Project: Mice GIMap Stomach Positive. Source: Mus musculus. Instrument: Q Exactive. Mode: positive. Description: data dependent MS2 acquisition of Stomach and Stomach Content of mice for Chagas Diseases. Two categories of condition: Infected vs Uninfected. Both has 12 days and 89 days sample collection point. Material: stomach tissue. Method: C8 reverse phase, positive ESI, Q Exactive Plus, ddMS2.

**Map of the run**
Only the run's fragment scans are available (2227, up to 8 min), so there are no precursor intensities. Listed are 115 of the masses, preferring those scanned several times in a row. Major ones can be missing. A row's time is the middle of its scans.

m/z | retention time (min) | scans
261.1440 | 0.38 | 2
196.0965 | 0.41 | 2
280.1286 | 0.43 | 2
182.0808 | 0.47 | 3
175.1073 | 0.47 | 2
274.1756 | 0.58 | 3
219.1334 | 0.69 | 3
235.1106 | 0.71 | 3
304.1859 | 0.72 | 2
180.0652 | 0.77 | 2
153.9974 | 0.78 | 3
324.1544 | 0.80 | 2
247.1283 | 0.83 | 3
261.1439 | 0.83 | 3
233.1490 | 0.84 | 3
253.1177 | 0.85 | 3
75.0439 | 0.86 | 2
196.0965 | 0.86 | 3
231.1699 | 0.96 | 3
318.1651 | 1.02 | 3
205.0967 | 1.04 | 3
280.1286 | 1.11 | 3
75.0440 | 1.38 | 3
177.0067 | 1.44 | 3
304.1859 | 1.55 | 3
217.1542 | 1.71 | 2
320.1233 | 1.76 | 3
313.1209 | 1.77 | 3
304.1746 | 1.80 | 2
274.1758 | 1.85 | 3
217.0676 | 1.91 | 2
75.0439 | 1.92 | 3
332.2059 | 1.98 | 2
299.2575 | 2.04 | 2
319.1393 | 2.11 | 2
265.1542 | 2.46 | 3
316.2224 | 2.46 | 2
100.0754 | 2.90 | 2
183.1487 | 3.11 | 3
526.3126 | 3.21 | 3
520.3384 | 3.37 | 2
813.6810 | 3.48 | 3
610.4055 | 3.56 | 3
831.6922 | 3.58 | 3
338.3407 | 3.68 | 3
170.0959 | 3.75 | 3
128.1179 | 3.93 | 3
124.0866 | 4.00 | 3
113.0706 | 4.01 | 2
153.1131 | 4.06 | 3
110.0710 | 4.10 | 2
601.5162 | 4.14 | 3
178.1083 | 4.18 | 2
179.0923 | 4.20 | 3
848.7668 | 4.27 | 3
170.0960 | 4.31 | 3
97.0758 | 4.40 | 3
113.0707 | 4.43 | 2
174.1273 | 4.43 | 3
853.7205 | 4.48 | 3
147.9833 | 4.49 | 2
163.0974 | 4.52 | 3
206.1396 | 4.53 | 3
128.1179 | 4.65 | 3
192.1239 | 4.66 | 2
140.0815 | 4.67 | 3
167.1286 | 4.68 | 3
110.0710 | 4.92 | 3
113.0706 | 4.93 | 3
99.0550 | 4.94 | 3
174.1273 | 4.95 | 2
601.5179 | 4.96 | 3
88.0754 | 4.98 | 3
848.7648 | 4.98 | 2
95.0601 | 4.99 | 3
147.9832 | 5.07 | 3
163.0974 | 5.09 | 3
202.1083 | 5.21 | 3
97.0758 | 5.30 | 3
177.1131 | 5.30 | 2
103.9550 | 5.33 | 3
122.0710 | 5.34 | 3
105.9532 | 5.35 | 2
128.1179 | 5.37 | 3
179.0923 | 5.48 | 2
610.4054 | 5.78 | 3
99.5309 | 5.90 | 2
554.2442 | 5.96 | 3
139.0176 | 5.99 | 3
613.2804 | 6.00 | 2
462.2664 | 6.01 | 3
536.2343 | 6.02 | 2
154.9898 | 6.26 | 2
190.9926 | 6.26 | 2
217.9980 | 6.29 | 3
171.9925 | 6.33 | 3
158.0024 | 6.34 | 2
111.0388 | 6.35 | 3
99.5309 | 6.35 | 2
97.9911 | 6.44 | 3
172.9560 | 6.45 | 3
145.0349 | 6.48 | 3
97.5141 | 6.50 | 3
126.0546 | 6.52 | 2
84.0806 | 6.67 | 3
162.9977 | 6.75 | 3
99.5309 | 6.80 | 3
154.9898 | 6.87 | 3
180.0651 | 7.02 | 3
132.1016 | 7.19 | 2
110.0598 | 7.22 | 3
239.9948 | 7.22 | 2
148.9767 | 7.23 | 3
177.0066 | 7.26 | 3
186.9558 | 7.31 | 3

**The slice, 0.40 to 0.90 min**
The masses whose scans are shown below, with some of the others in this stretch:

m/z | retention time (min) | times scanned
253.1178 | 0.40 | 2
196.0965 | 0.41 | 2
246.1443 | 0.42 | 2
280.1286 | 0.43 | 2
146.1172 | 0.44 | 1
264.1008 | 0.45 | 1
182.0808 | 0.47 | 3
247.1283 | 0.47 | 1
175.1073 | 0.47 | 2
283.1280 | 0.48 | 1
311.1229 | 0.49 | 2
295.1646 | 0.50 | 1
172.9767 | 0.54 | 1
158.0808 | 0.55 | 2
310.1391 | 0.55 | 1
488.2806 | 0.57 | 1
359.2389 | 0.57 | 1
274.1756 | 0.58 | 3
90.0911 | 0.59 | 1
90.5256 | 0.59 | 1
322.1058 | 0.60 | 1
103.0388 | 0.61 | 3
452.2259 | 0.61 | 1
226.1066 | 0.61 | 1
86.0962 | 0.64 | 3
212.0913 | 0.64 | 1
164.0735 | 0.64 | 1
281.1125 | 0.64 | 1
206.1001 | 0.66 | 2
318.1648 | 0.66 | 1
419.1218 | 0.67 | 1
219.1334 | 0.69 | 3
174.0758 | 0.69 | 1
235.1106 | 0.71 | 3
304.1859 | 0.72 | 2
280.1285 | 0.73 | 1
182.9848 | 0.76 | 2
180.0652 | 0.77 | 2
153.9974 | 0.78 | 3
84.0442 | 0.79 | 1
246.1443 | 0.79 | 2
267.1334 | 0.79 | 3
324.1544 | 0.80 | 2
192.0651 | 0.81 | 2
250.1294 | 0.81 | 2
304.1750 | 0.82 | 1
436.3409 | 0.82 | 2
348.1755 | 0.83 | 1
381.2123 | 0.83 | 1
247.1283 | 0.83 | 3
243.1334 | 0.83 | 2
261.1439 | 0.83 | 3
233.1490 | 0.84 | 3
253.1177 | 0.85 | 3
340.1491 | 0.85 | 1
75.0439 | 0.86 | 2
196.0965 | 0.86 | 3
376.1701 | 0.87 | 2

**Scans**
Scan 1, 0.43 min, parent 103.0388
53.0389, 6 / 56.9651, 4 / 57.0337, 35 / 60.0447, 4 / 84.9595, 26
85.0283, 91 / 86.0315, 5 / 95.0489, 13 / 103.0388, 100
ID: Ion C4H7O3+, likely [M+H]+ of C4H6O3; structure open. A better scan would help confirm this. (p = 0.85).
Candidates for C4H6O3 [M+H]+, with the chance of each: 23% Acetoacetic acid, CC(=O)CC(=O)O; 8% Succinic acid semialdehyde, O=CCCC(=O)O; 69% not listed
Fragment ions: 103.0388 C4H7O3+ precursor; 85.0283 C4H5O2+; 57.0337 C3H5O+

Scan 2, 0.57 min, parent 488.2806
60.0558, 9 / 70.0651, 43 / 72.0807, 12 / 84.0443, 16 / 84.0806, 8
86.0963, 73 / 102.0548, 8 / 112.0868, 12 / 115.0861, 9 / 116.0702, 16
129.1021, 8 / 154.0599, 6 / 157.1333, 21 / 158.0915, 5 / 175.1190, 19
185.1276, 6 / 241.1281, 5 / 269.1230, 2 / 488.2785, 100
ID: Fragments with one fitting formula: 158.0915 C6H12N3O2+, 157.1333 C8H17N2O+, 129.1021 C6H13N2O+, 116.0702 C5H10NO2+, 115.0861 C5H11N2O+, 112.0868 C5H10N3+, 102.0548 C4H8NO2+, 86.0963 C5H12N+, 84.0806 C5H10N+, 84.0443 C4H6NO+, 72.0807 C4H10N+, 70.0651 C4H8N+. Often a marker: 86.0963 (leucine or isoleucine immonium), 84.0443 (glutamate or glutamine fragment), 70.0651 (proline immonium); isomers are possible.

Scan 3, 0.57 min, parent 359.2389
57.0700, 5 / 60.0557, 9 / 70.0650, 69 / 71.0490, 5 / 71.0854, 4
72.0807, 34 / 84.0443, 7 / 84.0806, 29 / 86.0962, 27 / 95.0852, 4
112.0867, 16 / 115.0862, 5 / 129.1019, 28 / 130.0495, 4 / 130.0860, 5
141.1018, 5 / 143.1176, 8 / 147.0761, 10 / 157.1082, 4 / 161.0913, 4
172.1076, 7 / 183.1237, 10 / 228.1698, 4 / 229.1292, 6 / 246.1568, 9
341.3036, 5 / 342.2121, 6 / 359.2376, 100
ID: Ion C15H31N6O4+, likely [M+H]+ of C15H30N6O4; structure open. (p = 0.95).
Fragment ions: 359.2376 C15H31N6O4+ precursor; 342.2121 C15H28N5O4+; 229.1292 C9H17N4O3+; 228.1698 C11H22N3O2+; 183.1237 C8H15N4O+; 172.1076 C7H14N3O2+; 161.0913 C6H13N2O3+; 157.1082 C6H13N4O+; 147.0761 C5H11N2O3+; 143.1176 C7H15N2O+; 141.1018 C7H13N2O+; 130.0860 C6H12NO2+; 130.0495 C5H8NO3+; 129.1019 C6H13N2O+; 115.0862 C5H11N2O+; 112.0867 C5H10N3+; 95.0852 C7H11+; 86.0962 C5H12N+; 84.0806 C5H10N+; 84.0443 C4H6NO+; 72.0807 C4H10N+; 71.0854 C5H11+; 71.0490 C4H7O+; 70.0650 C4H8N+; 57.0700 C4H9+

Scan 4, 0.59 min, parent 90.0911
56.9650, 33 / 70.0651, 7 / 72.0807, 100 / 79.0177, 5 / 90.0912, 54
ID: [M+H]+ of C4H11NO; a weak lead is Dimethylethanolamine, CN(C)CCO or something close to it. (p = 0.51). Likely class: Organonitrogen compounds.
Candidates for C4H11NO [M+H]+, with the chance of each: 49% Dimethylethanolamine, CN(C)CCO; 51% not listed
Fragment ions: 90.0912 C4H12NO+ precursor; 72.0807 C4H10N+

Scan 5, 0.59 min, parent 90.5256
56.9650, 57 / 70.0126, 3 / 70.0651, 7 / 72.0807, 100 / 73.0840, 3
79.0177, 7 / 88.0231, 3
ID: No annotation.

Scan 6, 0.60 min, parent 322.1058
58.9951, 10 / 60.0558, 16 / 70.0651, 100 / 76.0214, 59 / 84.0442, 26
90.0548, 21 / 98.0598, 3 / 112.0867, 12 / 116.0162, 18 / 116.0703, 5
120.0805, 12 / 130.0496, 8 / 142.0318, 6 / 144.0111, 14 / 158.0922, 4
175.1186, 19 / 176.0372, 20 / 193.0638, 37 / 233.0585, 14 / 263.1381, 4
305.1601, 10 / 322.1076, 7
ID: Ion C11H20N3O6S+, likely [M+H]+ of C11H19N3O6S; structure open. (p = 0.96). Likely class: Carboxylic acids and derivatives.
Candidates for C11H19N3O6S [M+H]+, with the chance of each: 50% COC(=O)CNC(=O)C(CS)NC(=O)CCC(N)C(=O)O; 50% not listed
Fragment ions: 322.1076 C11H20N3O6S+ precursor; 233.0585 C8H13N2O4S+; 193.0638 C6H13N2O3S+; 176.0372 C6H10NO3S+; 158.0922 C6H12N3O2+; 144.0111 C5H6NO2S+; 142.0318 C6H8NOS+; 130.0496 C5H8NO3+; 120.0805 C8H10N+; 116.0703 C5H10NO2+; 116.0162 C4H6NOS+; 112.0867 C5H10N3+; 90.0548 C3H8NO2+; 84.0442 C4H6NO+; 76.0214 C2H6NS+; 70.0651 C4H8N+; 58.9951 C2H3S+

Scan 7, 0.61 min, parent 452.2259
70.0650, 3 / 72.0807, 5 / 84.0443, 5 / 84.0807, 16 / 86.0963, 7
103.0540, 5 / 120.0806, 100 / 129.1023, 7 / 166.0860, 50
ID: Ranked ion formulas (unconfirmed): C23H34NO8+ 0.56. Assuming C23H34NO8+: fragments: 166.0860 C9H12NO2+, 103.0540 C8H7+.

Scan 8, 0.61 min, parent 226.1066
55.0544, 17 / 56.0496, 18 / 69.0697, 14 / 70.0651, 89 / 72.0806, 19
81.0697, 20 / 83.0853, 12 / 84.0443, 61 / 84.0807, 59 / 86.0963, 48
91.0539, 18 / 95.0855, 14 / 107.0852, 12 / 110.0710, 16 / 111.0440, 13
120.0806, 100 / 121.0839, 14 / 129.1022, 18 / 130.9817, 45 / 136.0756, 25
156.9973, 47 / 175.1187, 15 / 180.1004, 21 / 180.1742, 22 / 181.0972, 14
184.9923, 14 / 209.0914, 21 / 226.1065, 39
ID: Composition C11H16NO4+; not identified further. (p = 0.99).
Fragment ions: 226.1065 C11H16NO4+ precursor; 136.0756 C8H10NO+; 120.0806 C8H10N+; 111.0440 C6H7O2+; 107.0852 C8H11+; 95.0855 C7H11+; 91.0539 C7H7+; 86.0963 C5H12N+; 84.0807 C5H10N+; 84.0443 C4H6NO+; 83.0853 C6H11+; 81.0697 C6H9+; 72.0806 C4H10N+; 70.0651 C4H8N+; 69.0697 C5H9+; 56.0496 C3H6N+; 55.0544 C4H7+

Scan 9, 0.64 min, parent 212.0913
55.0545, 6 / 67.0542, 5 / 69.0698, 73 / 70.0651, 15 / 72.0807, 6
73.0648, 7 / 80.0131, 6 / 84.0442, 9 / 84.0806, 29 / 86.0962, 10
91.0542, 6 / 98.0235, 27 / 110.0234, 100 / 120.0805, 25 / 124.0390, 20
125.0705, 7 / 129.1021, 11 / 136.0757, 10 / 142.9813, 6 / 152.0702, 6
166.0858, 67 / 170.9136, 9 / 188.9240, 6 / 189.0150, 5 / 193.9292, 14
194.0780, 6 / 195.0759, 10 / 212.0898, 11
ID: Composition C10H14NO4+; not identified further. (p = 1.00).
Fragment ions: 212.0898 C10H14NO4+ precursor; 166.0858 C9H12NO2+; 152.0702 C8H10NO2+; 136.0757 C8H10NO+; 124.0390 C6H6NO2+; 120.0805 C8H10N+; 110.0234 C5H4NO2+; 98.0235 C4H4NO2+; 91.0542 C7H7+; 84.0806 C5H10N+; 84.0442 C4H6NO+; 80.0131 C4H2NO+; 73.0648 C4H9O+; 72.0807 C4H10N+; 70.0651 C4H8N+; 69.0698 C5H9+; 67.0542 C5H7+; 55.0545 C4H7+

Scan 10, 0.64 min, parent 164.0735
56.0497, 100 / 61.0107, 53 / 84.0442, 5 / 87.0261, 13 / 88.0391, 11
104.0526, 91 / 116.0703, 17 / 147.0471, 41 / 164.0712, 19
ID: [M+H]+ of Methionine methyl ester (C6H13NO2S); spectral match. COC(=O)C(N)CCSC.
Fragment ions: 147.0471 C6H11O2S+; 116.0703 C5H10NO2+; 104.0526 C4H10NS+; 88.0391 C3H6NO2+; 87.0261 C4H7S+; 84.0442 C4H6NO+; 61.0107 C2H5S+; 56.0497 C3H6N+

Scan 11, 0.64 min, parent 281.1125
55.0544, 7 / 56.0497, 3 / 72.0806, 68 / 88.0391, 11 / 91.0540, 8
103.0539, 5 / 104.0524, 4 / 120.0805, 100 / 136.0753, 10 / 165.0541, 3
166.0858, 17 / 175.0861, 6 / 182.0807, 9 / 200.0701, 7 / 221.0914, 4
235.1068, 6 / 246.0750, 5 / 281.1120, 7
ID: C13H16N2O5, [M+H]+: Asp-Phe or an isomer (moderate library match). NC(CC(=O)O)C(O)=NC(Cc1ccccc1)C(=O)O.
Fragment ions: 281.1120 C13H17N2O5+ precursor; 246.0750 C13H12NO4+; 235.1068 C12H15N2O3+; 221.0914 C11H13N2O3+; 200.0701 C12H10NO2+; 175.0861 C10H11N2O+; 166.0858 C9H12NO2+; 120.0805 C8H10N+; 103.0539 C8H7+; 91.0540 C7H7+; 88.0391 C3H6NO2+

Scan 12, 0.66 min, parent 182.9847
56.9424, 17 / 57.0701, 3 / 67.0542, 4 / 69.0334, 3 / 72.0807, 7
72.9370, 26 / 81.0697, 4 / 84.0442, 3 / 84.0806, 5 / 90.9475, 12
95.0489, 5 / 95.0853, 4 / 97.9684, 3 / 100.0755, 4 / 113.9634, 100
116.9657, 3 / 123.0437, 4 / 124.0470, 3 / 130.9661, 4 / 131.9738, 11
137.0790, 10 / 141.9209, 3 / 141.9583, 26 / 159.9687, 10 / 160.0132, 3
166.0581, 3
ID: Likely inorganic or metal-containing ion. (p = 0.80)

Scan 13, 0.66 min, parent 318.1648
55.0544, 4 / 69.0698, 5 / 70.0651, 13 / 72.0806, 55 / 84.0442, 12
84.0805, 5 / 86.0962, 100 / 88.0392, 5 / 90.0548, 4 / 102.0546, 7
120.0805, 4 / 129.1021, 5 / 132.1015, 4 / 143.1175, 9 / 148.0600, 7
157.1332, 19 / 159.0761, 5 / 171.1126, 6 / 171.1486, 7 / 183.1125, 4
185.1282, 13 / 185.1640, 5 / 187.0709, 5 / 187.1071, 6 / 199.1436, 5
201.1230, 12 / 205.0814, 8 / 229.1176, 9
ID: Ion C13H24N3O6+, likely [M+H]+ of C13H23N3O6; structure open. (p = 0.96).
Candidates for C13H23N3O6 [M+H]+, with the chance of each: 9% Ala-Val-Glu, CC(N)C(=O)NC(C(=O)NC(CCC(=O)O)C(=O)O)C(C)C; 7% Val-Ala-Glu, CC(NC(=O)C(N)C(C)C)C(=O)NC(CCC(=O)O)C(=O)O; 3% Gly-Ile-Glu, CCC(C)C(NC(=O)CN)C(=O)NC(CCC(=O)O)C(=O)O; 81% not listed
Fragment ions: 229.1176 C10H17N2O4+; 205.0814 C7H13N2O5+; 201.1230 C9H17N2O3+; 199.1436 C10H19N2O2+; 187.1071 C8H15N2O3+; 187.0709 C7H11N2O4+; 185.1640 C10H21N2O+; 185.1282 C9H17N2O2+; 171.1486 C9H19N2O+; 171.1126 C8H15N2O2+; 159.0761 C6H11N2O3+; 157.1332 C8H17N2O+; 148.0600 C5H10NO4+; 143.1175 C7H15N2O+; 129.1021 C6H13N2O+; 102.0546 C4H8NO2+; 90.0548 C3H8NO2+; 88.0392 C3H6NO2+; 86.0962 C5H12N+; 84.0805 C5H10N+; 84.0442 C4H6NO+; 72.0806 C4H10N+; 70.0651 C4H8N+; 69.0698 C5H9+

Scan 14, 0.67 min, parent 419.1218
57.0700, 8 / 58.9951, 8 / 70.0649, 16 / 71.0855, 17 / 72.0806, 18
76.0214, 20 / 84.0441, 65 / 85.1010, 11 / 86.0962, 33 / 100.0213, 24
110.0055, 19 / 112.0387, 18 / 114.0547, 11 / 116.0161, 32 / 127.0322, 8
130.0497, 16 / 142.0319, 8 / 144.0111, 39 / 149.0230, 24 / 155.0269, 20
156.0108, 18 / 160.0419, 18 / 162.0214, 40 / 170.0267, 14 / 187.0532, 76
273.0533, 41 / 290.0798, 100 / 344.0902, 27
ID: Ion C15H23N4O8S+, likely [M+H]+ of C15H22N4O8S; structure open. (p = 0.87).
Fragment ions: 344.0902 C13H18N3O6S+; 290.0798 C10H16N3O5S+; 273.0533 C10H13N2O5S+; 170.0267 C7H8NO2S+; 162.0214 C5H8NO3S+; 160.0419 C6H10NO2S+; 156.0108 C6H6NO2S+; 155.0269 C6H7N2OS+; 149.0230 C8H5O3+; 144.0111 C5H6NO2S+; 142.0319 C6H8NOS+; 130.0497 C5H8NO3+; 127.0322 C5H7N2S+; 116.0161 C4H6NOS+; 114.0547 C5H8NO2+; 112.0387 C5H6NO2+; 110.0055 C5H4NS+; 100.0213 C4H6NS+; 86.0962 C5H12N+; 85.1010 C6H13+; 84.0441 C4H6NO+; 76.0214 C2H6NS+; 72.0806 C4H10N+; 71.0855 C5H11+; 70.0649 C4H8N+; 58.9951 C2H3S+; 57.0700 C4H9+

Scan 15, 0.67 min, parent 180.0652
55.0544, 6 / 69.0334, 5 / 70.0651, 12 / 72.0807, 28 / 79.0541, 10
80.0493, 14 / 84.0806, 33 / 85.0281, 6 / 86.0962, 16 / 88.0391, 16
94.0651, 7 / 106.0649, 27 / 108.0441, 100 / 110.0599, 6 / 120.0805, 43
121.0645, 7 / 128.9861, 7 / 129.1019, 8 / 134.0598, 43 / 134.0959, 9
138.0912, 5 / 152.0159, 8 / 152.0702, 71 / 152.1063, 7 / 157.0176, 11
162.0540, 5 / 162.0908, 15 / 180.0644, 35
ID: Composition C9H10NO3+; not identified further. (p = 1.00).
Candidates, with the chance of each: 4% alapyridaine, CC(C(=O)[O-])[n+]1cc(O)ccc1CO as [M+H-H2O]+; 4% 2-[2-formyl-5-(hydroxymethyl)pyrrol-1-yl]propanoic acid, CC(C(=O)O)n1c(C=O)ccc1CO as [M+H-H2O]+ (in silico); 3% CC1C(=O)OCc2ccc(C=O)n21 as [M+H]+; 89% not listed
Fragment ions: 180.0644 C9H10NO3+ precursor; 162.0540 C9H8NO2+; 152.0702 C8H10NO2+; 134.0598 C8H8NO+; 121.0645 C8H9O+; 110.0599 C6H8NO+; 108.0441 C6H6NO+; 106.0649 C7H8N+; 94.0651 C6H8N+; 88.0391 C3H6NO2+; 85.0281 C4H5O2+; 80.0493 C5H6N+; 79.0541 C6H7+; 69.0334 C4H5O+; 55.0544 C4H7+

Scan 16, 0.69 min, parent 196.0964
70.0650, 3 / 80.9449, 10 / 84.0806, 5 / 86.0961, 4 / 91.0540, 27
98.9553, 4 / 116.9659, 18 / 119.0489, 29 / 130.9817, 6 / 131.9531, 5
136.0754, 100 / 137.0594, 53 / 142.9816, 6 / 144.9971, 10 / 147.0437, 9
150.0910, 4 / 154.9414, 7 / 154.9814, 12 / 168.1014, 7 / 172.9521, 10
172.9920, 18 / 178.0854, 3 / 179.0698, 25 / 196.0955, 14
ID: Level 3: C10H13NO3 | [M+H]+ | Tyrosine methyl ester or isomer | COC(=O)C(N)Cc1ccc(O)cc1.
Fragment ions: 196.0955 C10H14NO3+ precursor; 179.0698 C10H11O3+; 147.0437 C9H7O2+; 137.0594 C8H9O2+; 136.0754 C8H10NO+; 119.0489 C8H7O+; 91.0540 C7H7+

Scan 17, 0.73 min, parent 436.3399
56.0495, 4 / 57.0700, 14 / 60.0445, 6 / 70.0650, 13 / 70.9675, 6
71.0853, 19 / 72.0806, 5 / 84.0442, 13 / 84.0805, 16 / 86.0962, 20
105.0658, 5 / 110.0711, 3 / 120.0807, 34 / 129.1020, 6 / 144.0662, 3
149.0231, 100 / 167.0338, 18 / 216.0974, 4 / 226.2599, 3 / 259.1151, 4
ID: Composition C26H46NO4+; not identified further. (p = 0.99). Likely class: Benzene and substituted derivatives.
Fragment ions: 167.0338 C8H7O4+; 149.0231 C8H5O3+; 71.0853 C5H11+; 57.0700 C4H9+

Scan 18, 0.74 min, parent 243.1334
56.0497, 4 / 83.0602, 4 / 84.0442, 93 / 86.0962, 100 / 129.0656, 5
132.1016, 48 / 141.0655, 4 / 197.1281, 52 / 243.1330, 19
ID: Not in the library, but it fragments like Pyroglutamylvaline (CC(C)C(NC(=O)C1CCC(=O)N1)C(=O)O) offset by +14.0157 = +CH2. So [M+H]+ of C11H18N2O4. Most simply one more CH2 (methylated form or homolog), position undetermined. The link is tentative.
Fragment ions: 243.1330 C11H19N2O4+ precursor; 197.1281 C10H17N2O2+; 132.1016 C6H14NO2+; 129.0656 C5H9N2O2+; 86.0962 C5H12N+; 84.0442 C4H6NO+; 56.0497 C3H6N+

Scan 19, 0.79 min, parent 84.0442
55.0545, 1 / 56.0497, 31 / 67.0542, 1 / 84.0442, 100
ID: Composition C4H6NO+; not identified further. May be an in-source fragment. (p = 0.99).
Fragment ions: 84.0442 C4H6NO+ precursor; 56.0497 C3H6N+

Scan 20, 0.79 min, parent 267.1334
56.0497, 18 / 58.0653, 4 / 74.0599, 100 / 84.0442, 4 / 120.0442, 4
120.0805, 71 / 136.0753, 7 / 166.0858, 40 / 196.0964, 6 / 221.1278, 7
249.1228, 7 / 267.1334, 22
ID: [M+H]+, C13H18N2O4, CC(O)C(N)C(=O)NC(Cc1ccccc1)C(=O)O, H-Thr-Phe-OH [level 2] No standard was run, so an isomer is possible. (Organic acids and derivatives / Carboxylic acids and derivatives).
Fragment ions: 267.1334 C13H19N2O4+ precursor; 249.1228 C13H17N2O3+; 221.1278 C12H17N2O2+; 166.0858 C9H12NO2+ (piece *NC(Cc1ccccc1)C(=O)O); 136.0753 C8H10NO+; 120.0805 C8H10N+ phenylalanine immonium; 84.0442 C4H6NO+; 74.0599 C3H8NO+; 58.0653 C3H8N+; 56.0497 C3H6N+

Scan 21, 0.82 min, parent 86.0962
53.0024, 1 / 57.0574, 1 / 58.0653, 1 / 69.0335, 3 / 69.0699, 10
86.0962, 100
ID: Composition C5H12N+; not identified further. May be an in-source fragment. (p = 0.99).
Fragment ions: 86.0962 C5H12N+ precursor; 69.0699 C5H9+; 58.0653 C3H8N+

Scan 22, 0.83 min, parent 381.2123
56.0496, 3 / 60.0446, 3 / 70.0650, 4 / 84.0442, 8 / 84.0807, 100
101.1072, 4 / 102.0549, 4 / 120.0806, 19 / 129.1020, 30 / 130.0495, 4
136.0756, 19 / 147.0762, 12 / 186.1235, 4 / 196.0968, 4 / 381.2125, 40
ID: Ion C18H29N4O5+, likely [M+H]+ of C18H28N4O5; structure open. (p = 0.99).
Candidates for C18H28N4O5 [M+H]+, with the chance of each: 5% Lys-Ala-Tyr, CC(NC(=O)C(N)CCCCN)C(=O)NC(Cc1ccc(O)cc1)C(=O)O; 5% COC(=O)C(Cc1ccc(O)cc1)NC(=O)CNC(=O)C(N)CCCCN (in silico); 90% not listed
Fragment ions: 381.2125 C18H29N4O5+ precursor; 147.0762 C5H11N2O3+; 136.0756 C8H10NO+; 130.0495 C5H8NO3+; 129.1020 C6H13N2O+; 120.0806 C8H10N+; 102.0549 C4H8NO2+; 84.0807 C5H10N+; 84.0442 C4H6NO+; 70.0650 C4H8N+

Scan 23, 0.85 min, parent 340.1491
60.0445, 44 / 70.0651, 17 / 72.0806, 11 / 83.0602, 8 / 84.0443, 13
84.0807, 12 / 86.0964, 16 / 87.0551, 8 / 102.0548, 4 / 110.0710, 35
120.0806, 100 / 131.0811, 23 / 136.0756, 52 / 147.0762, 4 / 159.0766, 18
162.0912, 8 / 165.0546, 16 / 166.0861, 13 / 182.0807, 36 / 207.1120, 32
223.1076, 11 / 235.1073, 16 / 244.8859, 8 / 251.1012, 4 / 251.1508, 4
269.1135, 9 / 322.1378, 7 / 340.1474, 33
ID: Ion C15H22N3O6+, likely [M+H]+ of C15H21N3O6; structure open. (p = 0.97).
Candidates for C15H21N3O6 [M+H]+, with the chance of each: 15% Ser-Ala-Tyr, CC(NC(=O)C(N)CO)C(=O)NC(Cc1ccc(O)cc1)C(=O)O; 85% not listed
Fragment ions: 340.1474 C15H22N3O6+ precursor; 322.1378 C15H20N3O5+; 269.1135 C12H17N2O5+; 251.1012 C12H15N2O4+; 235.1073 C12H15N2O3+; 223.1076 C11H15N2O3+; 207.1120 C11H15N2O2+; 182.0807 C9H12NO3+; 166.0861 C9H12NO2+; 165.0546 C9H9O3+; 162.0912 C10H12NO+; 159.0766 C6H11N2O3+; 147.0762 C5H11N2O3+; 136.0756 C8H10NO+; 131.0811 C5H11N2O2+; 120.0806 C8H10N+; 110.0710 C5H8N3+; 102.0548 C4H8NO2+; 87.0551 C3H7N2O+; 86.0964 C5H12N+; 84.0807 C5H10N+; 84.0443 C4H6NO+; 83.0602 C4H7N2+; 72.0806 C4H10N+; 70.0651 C4H8N+; 60.0445 C2H6NO+

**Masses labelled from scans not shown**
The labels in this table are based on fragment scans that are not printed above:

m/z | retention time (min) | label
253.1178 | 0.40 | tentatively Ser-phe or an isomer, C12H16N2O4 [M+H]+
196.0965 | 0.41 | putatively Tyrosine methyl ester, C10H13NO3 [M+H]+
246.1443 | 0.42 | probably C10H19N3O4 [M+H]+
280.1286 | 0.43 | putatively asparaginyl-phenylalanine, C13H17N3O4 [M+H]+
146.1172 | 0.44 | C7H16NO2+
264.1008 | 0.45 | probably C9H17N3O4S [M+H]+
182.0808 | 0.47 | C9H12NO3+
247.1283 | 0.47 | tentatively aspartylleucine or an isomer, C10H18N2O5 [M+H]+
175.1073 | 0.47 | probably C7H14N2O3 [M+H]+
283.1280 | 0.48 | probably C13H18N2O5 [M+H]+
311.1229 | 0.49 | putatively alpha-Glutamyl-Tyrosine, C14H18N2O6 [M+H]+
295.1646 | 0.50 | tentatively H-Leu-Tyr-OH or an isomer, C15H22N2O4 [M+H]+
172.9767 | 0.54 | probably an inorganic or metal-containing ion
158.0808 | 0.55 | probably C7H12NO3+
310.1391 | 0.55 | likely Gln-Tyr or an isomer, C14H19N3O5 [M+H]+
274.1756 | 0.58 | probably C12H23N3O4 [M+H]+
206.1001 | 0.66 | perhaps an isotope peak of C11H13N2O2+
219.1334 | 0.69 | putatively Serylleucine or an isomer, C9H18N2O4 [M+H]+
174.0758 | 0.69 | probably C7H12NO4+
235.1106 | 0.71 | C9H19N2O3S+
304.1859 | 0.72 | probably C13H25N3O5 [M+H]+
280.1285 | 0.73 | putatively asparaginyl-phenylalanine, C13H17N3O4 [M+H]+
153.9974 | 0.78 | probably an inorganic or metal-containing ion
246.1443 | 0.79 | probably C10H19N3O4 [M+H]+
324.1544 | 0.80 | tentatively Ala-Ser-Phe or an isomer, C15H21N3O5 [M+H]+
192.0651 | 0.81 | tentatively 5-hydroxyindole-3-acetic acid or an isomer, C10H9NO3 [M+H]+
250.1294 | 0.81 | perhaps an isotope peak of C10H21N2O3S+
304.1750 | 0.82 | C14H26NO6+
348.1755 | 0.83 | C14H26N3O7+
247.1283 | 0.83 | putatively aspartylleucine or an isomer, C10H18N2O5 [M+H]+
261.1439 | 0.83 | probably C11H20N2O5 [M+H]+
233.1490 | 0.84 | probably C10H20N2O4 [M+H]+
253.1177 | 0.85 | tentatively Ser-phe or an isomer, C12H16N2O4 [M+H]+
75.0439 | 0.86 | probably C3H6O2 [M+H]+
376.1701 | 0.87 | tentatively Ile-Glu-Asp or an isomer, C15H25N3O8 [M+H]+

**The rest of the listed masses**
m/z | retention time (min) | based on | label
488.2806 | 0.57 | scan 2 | not assigned
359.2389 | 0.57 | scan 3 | probably C15H30N6O4 [M+H]+
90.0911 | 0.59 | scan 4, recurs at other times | tentatively Dimethylethanolamine or an isomer, C4H11NO [M+H]+ (perhaps background, or a peak's tail)
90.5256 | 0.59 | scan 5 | not assigned
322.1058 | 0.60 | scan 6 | probably C11H19N3O6S [M+H]+
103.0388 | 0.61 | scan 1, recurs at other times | probably C4H6O3 [M+H]+ (perhaps background, or a peak's tail)
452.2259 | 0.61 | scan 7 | not assigned
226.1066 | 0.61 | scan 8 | C11H16NO4+
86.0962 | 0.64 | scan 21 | C5H12N+
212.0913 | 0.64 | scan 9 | C10H14NO4+
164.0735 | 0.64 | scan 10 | putatively Methionine methyl ester, C6H13NO2S [M+H]+
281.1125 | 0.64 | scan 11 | tentatively Asp-Phe or an isomer, C13H16N2O5 [M+H]+
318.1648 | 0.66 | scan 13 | probably C13H23N3O6 [M+H]+
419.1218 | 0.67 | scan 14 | probably C15H22N4O8S [M+H]+
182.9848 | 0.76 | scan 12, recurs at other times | probably an inorganic or metal-containing ion (perhaps background, or a peak's tail)
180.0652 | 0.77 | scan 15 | C9H10NO3+
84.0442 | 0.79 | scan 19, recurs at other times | C4H6NO+ (perhaps background, or a peak's tail)
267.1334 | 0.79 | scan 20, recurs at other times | putatively H-Thr-Phe-OH, C13H18N2O4 [M+H]+ (perhaps background, or a peak's tail)
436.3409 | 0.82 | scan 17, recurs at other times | C26H46NO4+ (perhaps background, or a peak's tail)
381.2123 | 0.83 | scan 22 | probably C18H28N4O5 [M+H]+
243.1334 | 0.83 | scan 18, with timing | probably [M+H-H2O]+ of the molecule that gives 261.1439 (C11H20N2O5)
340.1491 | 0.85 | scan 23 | probably C15H21N3O6 [M+H]+
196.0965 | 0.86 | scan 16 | tentatively Tyrosine methyl ester or an isomer, C10H13NO3 [M+H]+

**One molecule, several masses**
- At 0.83 min, 2 masses probably come from one molecule, C11H20N2O5: 261.1439 [M+H]+ and 243.1334 [M+H-H2O]+.